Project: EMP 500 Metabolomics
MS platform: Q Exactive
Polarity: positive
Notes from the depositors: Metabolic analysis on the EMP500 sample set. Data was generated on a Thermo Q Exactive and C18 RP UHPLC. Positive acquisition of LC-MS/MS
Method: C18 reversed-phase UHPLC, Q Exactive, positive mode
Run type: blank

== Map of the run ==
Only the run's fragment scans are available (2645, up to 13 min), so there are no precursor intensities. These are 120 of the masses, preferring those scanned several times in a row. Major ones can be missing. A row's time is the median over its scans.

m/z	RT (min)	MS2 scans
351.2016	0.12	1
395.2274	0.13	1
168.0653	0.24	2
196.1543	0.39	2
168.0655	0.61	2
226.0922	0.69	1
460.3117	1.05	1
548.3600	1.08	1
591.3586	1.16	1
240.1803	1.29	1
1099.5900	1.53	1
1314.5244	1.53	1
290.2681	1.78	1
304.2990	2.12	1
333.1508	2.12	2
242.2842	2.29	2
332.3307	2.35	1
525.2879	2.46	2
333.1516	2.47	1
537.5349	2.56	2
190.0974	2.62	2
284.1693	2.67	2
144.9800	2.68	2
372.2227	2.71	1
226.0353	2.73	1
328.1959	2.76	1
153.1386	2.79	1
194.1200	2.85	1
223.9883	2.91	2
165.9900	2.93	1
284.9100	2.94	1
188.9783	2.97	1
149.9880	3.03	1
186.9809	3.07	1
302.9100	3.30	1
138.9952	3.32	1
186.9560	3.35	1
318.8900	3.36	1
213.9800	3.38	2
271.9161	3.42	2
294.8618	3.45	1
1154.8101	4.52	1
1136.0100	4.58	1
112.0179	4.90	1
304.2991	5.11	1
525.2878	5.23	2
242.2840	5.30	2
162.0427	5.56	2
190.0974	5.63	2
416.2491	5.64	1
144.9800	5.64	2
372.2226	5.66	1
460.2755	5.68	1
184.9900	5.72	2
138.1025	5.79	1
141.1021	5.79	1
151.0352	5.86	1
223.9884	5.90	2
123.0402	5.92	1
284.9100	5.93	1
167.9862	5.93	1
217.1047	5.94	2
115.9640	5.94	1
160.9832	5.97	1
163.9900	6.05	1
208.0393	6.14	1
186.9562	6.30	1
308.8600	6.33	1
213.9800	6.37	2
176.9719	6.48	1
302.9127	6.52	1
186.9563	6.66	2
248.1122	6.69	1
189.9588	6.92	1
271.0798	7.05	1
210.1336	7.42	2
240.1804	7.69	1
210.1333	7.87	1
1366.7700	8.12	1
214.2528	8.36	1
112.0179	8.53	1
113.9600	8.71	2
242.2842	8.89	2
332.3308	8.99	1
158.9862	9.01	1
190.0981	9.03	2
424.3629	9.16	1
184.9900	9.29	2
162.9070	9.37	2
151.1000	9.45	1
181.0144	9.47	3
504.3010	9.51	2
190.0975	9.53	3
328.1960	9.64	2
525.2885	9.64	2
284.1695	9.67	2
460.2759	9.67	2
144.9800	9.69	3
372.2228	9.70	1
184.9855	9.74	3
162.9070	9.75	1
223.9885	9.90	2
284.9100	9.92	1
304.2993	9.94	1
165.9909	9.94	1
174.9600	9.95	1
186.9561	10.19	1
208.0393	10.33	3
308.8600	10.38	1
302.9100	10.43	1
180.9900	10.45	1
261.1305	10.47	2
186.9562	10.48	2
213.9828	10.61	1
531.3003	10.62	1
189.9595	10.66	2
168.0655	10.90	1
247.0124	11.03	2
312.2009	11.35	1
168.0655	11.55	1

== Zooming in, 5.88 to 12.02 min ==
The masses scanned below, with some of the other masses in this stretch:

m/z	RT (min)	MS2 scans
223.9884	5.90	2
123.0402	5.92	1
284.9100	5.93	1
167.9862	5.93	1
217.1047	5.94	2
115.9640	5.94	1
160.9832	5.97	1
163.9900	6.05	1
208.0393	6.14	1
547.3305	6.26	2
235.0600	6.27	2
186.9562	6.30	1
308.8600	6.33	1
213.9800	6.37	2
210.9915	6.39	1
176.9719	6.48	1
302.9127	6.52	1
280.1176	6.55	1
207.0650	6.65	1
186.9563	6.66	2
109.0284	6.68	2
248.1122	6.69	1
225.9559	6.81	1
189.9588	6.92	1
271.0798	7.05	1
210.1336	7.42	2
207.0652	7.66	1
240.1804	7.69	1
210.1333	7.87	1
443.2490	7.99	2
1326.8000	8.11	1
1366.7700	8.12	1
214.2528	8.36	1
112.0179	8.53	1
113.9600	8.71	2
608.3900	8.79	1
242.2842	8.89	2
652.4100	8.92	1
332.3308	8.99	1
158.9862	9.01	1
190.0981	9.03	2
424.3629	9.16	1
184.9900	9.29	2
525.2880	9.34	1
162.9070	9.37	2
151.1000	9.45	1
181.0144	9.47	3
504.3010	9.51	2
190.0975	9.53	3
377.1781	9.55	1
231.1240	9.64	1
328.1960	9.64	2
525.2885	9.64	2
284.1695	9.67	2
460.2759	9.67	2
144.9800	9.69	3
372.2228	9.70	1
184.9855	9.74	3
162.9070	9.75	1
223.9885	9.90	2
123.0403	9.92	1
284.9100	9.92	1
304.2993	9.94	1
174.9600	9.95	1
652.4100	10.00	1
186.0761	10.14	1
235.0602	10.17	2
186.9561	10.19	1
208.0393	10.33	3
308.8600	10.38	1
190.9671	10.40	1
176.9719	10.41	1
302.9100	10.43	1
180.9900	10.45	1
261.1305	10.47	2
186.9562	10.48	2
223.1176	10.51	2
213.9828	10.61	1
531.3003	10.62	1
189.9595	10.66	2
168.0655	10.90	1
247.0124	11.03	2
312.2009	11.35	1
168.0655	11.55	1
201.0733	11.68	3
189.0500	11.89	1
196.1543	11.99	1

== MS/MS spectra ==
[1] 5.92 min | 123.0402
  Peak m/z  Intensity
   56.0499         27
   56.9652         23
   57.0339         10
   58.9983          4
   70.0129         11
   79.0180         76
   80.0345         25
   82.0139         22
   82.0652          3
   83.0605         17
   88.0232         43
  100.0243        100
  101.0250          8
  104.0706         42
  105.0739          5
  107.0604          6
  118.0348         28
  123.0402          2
Precursor loses HNCO to 80.0345. By mass alone: 57.0339 C3H5O+, 56.0499 C3H6N+.

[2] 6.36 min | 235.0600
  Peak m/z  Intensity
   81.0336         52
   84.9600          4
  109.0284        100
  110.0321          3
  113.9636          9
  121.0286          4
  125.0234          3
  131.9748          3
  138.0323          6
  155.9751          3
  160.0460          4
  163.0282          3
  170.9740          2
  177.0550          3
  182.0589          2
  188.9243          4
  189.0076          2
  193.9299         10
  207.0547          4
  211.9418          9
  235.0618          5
[M+H]+ of C12H10O5; a weak lead is Cirsiumaldehyde, O=Cc1ccc(COCc2ccc(C=O)o2)o1 or something close to it.
Possible structures for C12H10O5 [M+H]+ (probability): Cirsiumaldehyde, O=Cc1ccc(COCc2ccc(C=O)o2)o1 0.27 | 3-[(2-formylfuran-3-yl)methoxymethyl]furan-2-carbaldehyde, O=Cc1occc1COCc1ccoc1C=O 0.04 | not listed 0.69
Peaks: 81.0336 = C5H5O+ loss of C7H6O4 | 109.0284 = C6H5O2+ loss of C6H6O3 | 121.0286 = C7H5O2+ loss of C5H6O3 | 235.0618 = C12H11O5+ (precursor)

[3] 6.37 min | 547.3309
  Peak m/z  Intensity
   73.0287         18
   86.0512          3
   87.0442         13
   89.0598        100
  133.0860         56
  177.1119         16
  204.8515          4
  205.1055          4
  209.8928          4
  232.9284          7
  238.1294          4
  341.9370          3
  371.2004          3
[M+H]+ of C24H50O13; probably dodecaethylene glycol, OCCOCCOCCOCCOCCOCCOCCOCCOCCOCCOCCOCCO or a near isomer. Likely class: Organooxygen compounds.
Possible structures for C24H50O13 [M+H]+ (probability): dodecaethylene glycol, OCCOCCOCCOCCOCCOCCOCCOCCOCCOCCOCCOCCO 0.41 | not listed 0.59
Peaks: 73.0287 = C3H5O2+ | 87.0442 = C4H7O2+ | 89.0598 = C4H9O2+

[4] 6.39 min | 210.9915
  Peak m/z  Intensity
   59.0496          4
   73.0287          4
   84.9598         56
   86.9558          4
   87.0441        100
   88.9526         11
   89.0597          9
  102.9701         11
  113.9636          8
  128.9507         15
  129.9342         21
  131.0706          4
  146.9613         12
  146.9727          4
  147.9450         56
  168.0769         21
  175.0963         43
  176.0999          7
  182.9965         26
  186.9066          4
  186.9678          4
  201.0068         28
Likely inorganic or metal-containing ion.

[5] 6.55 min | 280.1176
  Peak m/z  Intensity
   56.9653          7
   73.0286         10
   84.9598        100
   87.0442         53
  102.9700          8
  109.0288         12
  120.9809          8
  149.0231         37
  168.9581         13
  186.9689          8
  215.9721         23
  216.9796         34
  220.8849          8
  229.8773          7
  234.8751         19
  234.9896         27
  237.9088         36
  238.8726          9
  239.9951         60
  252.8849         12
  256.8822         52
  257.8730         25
By mass alone: 109.0288 C6H5O2+, 87.0442 C4H7O2+, 73.0286 C3H5O2+.

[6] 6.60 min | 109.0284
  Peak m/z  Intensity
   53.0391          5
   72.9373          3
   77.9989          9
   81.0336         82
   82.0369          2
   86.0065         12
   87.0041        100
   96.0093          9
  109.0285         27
The ion is C6H5O2+. Much of the strong signal is not assigned to this ion.

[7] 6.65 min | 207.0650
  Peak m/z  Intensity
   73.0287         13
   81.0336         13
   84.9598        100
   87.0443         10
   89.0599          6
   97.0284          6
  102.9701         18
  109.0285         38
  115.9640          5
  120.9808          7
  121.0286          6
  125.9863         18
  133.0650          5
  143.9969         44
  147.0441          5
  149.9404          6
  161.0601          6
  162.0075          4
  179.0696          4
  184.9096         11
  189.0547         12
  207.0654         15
Tentative composition C11H11O4+. This spectrum alone may not be enough to confirm it. Much of the strong signal is not assigned to this ion.

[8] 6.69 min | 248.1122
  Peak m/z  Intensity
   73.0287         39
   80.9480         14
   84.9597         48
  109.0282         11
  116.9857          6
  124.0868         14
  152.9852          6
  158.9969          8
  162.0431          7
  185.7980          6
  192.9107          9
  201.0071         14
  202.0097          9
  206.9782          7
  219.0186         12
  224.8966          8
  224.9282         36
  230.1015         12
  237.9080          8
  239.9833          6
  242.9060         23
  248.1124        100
Precursor loses H2O to 230.1015. By mass alone: 124.0868 C6H10N3+, 73.0287 C3H5O2+.

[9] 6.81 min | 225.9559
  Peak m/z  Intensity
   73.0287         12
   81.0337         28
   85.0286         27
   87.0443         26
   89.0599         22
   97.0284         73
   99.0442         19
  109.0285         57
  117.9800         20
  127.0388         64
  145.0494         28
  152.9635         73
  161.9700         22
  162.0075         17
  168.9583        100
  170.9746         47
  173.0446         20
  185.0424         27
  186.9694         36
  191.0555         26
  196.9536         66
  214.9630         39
Likely inorganic or metal-containing ion.

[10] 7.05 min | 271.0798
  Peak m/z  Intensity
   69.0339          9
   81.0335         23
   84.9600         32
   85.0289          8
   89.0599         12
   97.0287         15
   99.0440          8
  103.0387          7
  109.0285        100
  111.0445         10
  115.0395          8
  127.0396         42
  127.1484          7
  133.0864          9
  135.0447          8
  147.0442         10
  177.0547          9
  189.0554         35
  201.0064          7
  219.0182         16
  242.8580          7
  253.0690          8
By mass alone: 115.0395 C5H7O3+, 111.0445 C6H7O2+, 109.0285 C6H5O2+, 103.0387 C4H7O3+, 99.0440 C5H7O2+, 97.0287 C5H5O2+, 89.0599 C4H9O2+, 85.0289 C4H5O2+, 81.0335 C5H5O+, 69.0339 C4H5O+.

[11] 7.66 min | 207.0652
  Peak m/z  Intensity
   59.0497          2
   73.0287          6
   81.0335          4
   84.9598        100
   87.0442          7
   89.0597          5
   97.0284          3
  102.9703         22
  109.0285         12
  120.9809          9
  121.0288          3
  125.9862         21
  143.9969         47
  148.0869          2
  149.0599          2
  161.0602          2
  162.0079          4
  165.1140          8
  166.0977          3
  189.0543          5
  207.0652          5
Tentative composition C11H11O4+. This spectrum alone may not be enough to confirm it. Much of the strong signal is not assigned to this ion.

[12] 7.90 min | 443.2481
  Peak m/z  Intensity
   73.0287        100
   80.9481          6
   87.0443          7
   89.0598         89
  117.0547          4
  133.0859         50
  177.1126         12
Ion C19H39O11+, likely [M+H]+ of C19H38O11; structure open.
Possible structures for C19H38O11 [M+H]+ (probability): O=COCCOCCOCCOCCOCCOCCOCCOCCOCCO (in silico) 0.17 | O=C(O)CCOCCOCCOCCOCCOCCOCCOCCOCCO 0.05 | not listed 0.78
Peaks: 73.0287 = C3H5O2+ | 87.0443 = C4H7O2+ | 89.0598 = C4H9O2+ | 117.0547 = C5H9O3+

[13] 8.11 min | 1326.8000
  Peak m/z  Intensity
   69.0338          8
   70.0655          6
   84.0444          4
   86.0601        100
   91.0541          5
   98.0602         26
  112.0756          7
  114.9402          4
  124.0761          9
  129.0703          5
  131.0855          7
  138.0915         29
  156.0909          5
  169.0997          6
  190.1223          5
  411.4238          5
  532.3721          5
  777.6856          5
By mass alone: 138.0915 C8H12NO+, 131.0855 C10H11+, 129.0703 C10H9+, 124.0761 C7H10NO+, 112.0756 C6H10NO+, 98.0602 C5H8NO+, 91.0541 C7H7+, 86.0601 C4H8NO+, 70.0655 C4H8N+, 69.0338 C4H5O+.

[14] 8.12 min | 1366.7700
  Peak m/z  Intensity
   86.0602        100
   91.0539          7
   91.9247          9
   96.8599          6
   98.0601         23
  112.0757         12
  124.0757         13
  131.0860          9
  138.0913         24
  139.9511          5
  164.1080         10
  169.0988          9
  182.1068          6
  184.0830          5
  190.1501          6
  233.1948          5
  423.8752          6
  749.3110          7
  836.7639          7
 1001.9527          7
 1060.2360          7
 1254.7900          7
By mass alone: 138.0913 C8H12NO+, 131.0860 C10H11+, 124.0757 C7H10NO+, 112.0757 C6H10NO+, 98.0601 C5H8NO+, 91.0539 C7H7+, 86.0602 C4H8NO+.

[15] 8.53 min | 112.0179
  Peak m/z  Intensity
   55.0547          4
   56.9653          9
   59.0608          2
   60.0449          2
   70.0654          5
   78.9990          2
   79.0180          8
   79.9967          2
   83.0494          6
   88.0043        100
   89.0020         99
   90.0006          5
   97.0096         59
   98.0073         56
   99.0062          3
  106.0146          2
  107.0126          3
Unknown.

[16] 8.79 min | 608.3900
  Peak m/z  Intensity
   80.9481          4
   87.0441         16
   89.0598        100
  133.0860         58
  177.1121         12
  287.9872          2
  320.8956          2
By mass alone: 89.0598 C4H9O2+, 87.0441 C4H7O2+.

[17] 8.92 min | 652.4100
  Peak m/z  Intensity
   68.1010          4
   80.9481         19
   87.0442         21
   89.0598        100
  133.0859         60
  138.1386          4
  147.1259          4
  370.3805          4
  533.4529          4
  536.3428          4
[M+NH4]+ of C28H58O15; probably HO-PEG14-OH, OCCOCCOCCOCCOCCOCCOCCOCCOCCOCCOCCOCCOCCOCCO or a near isomer. Likely class: Organooxygen compounds.
Possible structures for C28H58O15 [M+NH4]+ (probability): HO-PEG14-OH, OCCOCCOCCOCCOCCOCCOCCOCCOCCOCCOCCOCCOCCOCCO 0.42 | not listed 0.58
Peaks: 87.0442 = C4H7O2+ | 89.0598 = C4H9O2+

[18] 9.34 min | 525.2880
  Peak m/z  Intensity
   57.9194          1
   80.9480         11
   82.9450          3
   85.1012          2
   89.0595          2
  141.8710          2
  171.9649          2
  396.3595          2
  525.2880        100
Tentative composition C22H46NaO12+. This ion alone may not settle the call.

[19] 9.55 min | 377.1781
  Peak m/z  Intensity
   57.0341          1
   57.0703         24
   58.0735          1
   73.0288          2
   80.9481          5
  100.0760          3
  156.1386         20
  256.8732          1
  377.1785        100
The ion is C15H30NaO9+. This ion alone may not settle the call.

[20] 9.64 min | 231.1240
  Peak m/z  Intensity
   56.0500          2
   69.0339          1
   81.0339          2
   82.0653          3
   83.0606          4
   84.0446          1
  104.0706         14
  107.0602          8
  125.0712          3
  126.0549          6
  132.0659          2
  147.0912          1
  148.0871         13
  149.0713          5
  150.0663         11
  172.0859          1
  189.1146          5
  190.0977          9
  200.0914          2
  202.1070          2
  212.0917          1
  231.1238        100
The ion is C12H15N4O+.
Peaks: 56.0500 = C3H6N+ loss of C9H9N3O | 69.0339 = C4H5O+ loss of C8H10N4 | 81.0339 = C5H5O+ loss of C7H10N4 | 82.0653 = C5H8N+ loss of C7H7N3O | 83.0606 = C4H7N2+ loss of C8H8N2O | 84.0446 = C4H6NO+ loss of C8H9N3 | 107.0602 = C6H7N2+ loss of C6H8N2O | 125.0712 = C6H9N2O+ loss of C6H6N2 | 147.0912 = C9H11N2+ loss of C3H4N2O | 148.0871 = C8H10N3+ loss of C4H5NO | 149.0713 = C8H9N2O+ loss of C4H6N2 | 150.0663 = C7H8N3O+ loss of C5H7N | 190.0977 = C10H12N3O+ loss of C2H3N | 231.1238 = C12H15N4O+ (precursor)

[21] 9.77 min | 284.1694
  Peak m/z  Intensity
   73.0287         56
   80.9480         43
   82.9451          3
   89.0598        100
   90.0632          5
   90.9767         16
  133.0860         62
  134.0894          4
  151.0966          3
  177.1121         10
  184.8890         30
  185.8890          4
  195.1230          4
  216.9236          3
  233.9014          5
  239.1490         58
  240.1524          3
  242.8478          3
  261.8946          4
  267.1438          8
Ion C11H26NO7+, likely [M+NH4]+ of C11H22O7; structure open. Likely class: Carboxylic acids and derivatives.
Possible structures for C11H22O7 [M+NH4]+ (probability): O=COCCOCCOCCOCCOCCO (in silico) 0.18 | not listed 0.82
Peaks: 73.0287 = C3H5O2+ | 89.0598 = C4H9O2+ loss of C7H17NO5 | 195.1230 = C8H19O5+ loss of C3H7NO2 | 239.1490 = C10H23O6+ loss of CH3NO | 267.1438 = C11H23O7+ loss of NH3

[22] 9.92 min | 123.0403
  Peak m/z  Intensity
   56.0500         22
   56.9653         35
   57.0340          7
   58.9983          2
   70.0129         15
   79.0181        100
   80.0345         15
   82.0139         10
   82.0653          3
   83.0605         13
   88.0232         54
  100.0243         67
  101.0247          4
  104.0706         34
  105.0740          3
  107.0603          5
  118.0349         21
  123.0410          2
Precursor loses HNCO to 80.0345. By mass alone: 57.0340 C3H5O+, 56.0500 C3H6N+.

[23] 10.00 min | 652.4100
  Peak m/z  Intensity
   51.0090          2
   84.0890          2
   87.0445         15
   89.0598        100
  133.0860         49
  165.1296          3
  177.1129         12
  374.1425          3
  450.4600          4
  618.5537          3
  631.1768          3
[M+NH4]+ of C28H58O15; probably HO-PEG14-OH, OCCOCCOCCOCCOCCOCCOCCOCCOCCOCCOCCOCCOCCOCCO or a near isomer. Likely class: Organooxygen compounds.
Possible structures for C28H58O15 [M+NH4]+ (probability): HO-PEG14-OH, OCCOCCOCCOCCOCCOCCOCCOCCOCCOCCOCCOCCOCCOCCO 0.43 | not listed 0.57
Peaks: 87.0445 = C4H7O2+ | 89.0598 = C4H9O2+

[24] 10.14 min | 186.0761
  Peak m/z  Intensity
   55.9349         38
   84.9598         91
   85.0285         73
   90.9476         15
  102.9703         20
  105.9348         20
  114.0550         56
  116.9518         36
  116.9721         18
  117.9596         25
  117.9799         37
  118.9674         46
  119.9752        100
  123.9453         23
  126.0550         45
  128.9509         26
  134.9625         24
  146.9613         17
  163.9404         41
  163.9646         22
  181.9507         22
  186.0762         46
Tentative composition C8H12NO4+. This ion alone may not settle the call. Much of the strong signal is not assigned to this ion.

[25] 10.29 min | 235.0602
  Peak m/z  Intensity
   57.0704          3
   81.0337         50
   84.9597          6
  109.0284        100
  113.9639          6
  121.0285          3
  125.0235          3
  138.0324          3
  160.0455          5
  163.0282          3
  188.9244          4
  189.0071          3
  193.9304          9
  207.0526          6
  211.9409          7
[M+H]+ of C12H10O5; a weak lead is Cirsiumaldehyde, O=Cc1ccc(COCc2ccc(C=O)o2)o1 or something close to it.
Possible structures for C12H10O5 [M+H]+ (probability): Cirsiumaldehyde, O=Cc1ccc(COCc2ccc(C=O)o2)o1 0.36 | 3-[(2-formylfuran-3-yl)methoxymethyl]furan-2-carbaldehyde, O=Cc1occc1COCc1ccoc1C=O 0.04 | not listed 0.60
Peaks: 81.0337 = C5H5O+ loss of C7H6O4 | 109.0284 = C6H5O2+ loss of C6H6O3

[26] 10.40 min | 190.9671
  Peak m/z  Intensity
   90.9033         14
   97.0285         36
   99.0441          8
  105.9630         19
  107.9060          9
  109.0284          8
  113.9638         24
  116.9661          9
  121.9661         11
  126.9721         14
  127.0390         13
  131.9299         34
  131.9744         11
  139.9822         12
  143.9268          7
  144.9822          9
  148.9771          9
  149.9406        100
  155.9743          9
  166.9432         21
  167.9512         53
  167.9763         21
Likely inorganic or metal-containing ion.

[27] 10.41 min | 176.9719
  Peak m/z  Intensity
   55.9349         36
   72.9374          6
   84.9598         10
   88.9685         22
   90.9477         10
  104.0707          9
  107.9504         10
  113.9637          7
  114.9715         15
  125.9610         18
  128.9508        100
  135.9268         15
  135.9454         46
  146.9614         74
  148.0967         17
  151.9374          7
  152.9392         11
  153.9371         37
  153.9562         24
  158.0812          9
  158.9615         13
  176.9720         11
Likely inorganic or metal-containing ion.

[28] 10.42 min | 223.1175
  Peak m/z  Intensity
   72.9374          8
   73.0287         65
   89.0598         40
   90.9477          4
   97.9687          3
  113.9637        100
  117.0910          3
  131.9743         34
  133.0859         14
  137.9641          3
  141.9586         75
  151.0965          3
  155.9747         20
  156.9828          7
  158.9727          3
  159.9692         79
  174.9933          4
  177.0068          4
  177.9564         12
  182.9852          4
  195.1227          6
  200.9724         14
The ion is C9H19O6+. Much of the strong signal is not assigned to this ion.

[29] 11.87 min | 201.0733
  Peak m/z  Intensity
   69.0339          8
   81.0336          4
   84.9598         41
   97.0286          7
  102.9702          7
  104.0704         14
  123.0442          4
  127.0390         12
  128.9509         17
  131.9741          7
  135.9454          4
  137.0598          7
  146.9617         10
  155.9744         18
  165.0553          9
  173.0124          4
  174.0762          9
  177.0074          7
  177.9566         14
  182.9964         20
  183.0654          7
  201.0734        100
Likely inorganic or metal-containing ion. A better scan would help confirm this.

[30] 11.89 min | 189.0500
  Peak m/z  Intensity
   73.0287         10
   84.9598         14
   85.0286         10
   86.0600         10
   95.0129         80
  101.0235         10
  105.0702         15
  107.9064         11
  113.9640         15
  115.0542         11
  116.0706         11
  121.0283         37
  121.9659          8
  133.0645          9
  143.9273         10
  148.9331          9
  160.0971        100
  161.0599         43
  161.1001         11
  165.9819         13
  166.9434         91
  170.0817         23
By mass alone: 133.0645 C9H9O+, 115.0542 C9H7+, 101.0235 C4H5O3+, 86.0600 C4H8NO+, 85.0286 C4H5O2+, 73.0287 C3H5O2+.

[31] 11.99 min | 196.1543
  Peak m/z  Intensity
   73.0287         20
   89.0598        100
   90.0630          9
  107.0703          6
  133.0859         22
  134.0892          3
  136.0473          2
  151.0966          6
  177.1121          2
[M+NH4]+ of C8H18O4; probably 2-[2-(2-Ethoxyethoxy)ethoxy]ethanol, CCOCCOCCOCCO or a near isomer. Likely class: Organooxygen compounds.
Possible structures for C8H18O4 [M+NH4]+ (probability): 2-[2-(2-Ethoxyethoxy)ethoxy]ethanol, CCOCCOCCOCCO 0.40 | not listed 0.60
Peaks: 73.0287 = C3H5O2+ | 89.0598 = C4H9O2+ | 107.0703 = C4H11O3+ loss of C4H11NO | 151.0966 = C6H15O4+ loss of C2H7N

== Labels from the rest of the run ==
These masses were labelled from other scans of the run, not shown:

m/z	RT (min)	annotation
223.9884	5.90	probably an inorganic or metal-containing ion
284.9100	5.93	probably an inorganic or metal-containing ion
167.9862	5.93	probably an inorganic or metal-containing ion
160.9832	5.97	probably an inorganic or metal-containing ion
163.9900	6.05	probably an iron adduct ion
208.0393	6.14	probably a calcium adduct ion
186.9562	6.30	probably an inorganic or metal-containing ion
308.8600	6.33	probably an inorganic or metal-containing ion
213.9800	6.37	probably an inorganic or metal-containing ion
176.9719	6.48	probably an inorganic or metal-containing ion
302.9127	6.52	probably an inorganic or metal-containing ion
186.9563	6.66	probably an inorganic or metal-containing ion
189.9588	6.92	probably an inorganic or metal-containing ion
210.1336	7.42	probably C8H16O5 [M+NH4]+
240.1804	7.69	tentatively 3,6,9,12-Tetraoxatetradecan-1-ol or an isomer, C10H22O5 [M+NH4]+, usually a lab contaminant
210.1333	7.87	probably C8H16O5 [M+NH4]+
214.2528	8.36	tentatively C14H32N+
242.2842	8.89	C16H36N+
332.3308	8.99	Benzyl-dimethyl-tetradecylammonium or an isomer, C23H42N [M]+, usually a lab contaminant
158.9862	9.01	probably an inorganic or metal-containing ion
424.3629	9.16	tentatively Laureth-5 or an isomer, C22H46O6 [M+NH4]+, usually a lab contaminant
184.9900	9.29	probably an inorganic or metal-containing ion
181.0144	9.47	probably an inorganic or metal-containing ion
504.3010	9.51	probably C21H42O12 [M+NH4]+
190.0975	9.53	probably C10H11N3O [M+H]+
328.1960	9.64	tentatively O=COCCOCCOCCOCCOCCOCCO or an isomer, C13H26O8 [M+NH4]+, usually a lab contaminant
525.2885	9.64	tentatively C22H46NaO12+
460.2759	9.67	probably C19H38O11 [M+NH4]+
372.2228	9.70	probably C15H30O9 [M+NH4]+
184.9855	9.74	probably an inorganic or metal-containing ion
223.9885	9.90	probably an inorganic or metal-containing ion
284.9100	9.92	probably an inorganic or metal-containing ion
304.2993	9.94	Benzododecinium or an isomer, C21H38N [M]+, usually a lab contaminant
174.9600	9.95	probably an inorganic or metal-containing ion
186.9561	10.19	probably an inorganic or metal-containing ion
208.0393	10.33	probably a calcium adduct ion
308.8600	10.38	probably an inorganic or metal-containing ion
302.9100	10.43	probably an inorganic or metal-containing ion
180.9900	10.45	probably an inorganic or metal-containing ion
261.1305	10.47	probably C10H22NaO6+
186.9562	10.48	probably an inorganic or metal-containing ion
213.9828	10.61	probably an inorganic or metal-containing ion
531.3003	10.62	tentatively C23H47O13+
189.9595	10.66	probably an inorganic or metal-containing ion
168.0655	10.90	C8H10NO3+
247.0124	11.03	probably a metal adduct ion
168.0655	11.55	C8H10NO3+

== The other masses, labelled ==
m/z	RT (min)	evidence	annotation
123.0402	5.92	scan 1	unassigned
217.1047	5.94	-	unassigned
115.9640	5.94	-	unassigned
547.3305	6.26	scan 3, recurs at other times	likely dodecaethylene glycol or an isomer, C24H50O13 [M+H]+, usually a lab contaminant (perhaps background, or a peak's tail)
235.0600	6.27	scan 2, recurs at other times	tentatively Cirsiumaldehyde or an isomer, C12H10O5 [M+H]+ (perhaps background, or a peak's tail)
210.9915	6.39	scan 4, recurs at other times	probably an inorganic or metal-containing ion (perhaps background, or a peak's tail)
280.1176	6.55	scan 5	unassigned
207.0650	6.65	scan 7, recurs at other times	tentatively C11H11O4+ (the spectrum may be mixed) (perhaps background, or a peak's tail)
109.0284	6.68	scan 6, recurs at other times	probably C6H5O2+ (the spectrum may be mixed) (perhaps background, or a peak's tail)
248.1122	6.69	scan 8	unassigned
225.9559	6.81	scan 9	probably an inorganic or metal-containing ion
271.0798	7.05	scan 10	unassigned
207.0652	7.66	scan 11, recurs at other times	tentatively C11H11O4+ (the spectrum may be mixed) (perhaps background, or a peak's tail)
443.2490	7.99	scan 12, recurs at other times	probably C19H38O11 [M+H]+ (perhaps background, or a peak's tail)
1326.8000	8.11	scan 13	unassigned
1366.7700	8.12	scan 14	unassigned
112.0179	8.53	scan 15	unassigned
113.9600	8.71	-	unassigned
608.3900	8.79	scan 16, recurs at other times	unassigned (perhaps background, or a peak's tail)
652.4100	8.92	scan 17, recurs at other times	likely HO-PEG14-OH or an isomer, C28H58O15 [M+NH4]+, usually a lab contaminant (perhaps background, or a peak's tail)
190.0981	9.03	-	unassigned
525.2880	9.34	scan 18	tentatively C22H46NaO12+
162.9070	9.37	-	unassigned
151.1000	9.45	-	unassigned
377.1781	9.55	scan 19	probably C15H30NaO9+
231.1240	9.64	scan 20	C12H15N4O+
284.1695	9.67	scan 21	probably C11H22O7 [M+NH4]+
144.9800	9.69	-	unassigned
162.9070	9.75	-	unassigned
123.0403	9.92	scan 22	unassigned
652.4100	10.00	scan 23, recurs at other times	likely HO-PEG14-OH or an isomer, C28H58O15 [M+NH4]+, usually a lab contaminant (perhaps background, or a peak's tail)
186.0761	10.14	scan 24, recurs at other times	tentatively C8H12NO4+ (the spectrum may be mixed) (perhaps background, or a peak's tail)
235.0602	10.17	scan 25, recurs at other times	tentatively Cirsiumaldehyde or an isomer, C12H10O5 [M+H]+ (perhaps background, or a peak's tail)
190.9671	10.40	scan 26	probably an inorganic or metal-containing ion
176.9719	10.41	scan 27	probably an inorganic or metal-containing ion
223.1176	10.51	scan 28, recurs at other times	probably C9H19O6+ (the spectrum may be mixed) (perhaps background, or a peak's tail)
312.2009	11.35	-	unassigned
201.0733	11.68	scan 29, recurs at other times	probably an inorganic or metal-containing ion (perhaps background, or a peak's tail)
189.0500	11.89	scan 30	unassigned
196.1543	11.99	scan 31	likely 2-[2-(2-Ethoxyethoxy)ethoxy]ethanol or an isomer, C8H18O4 [M+NH4]+, usually a lab contaminant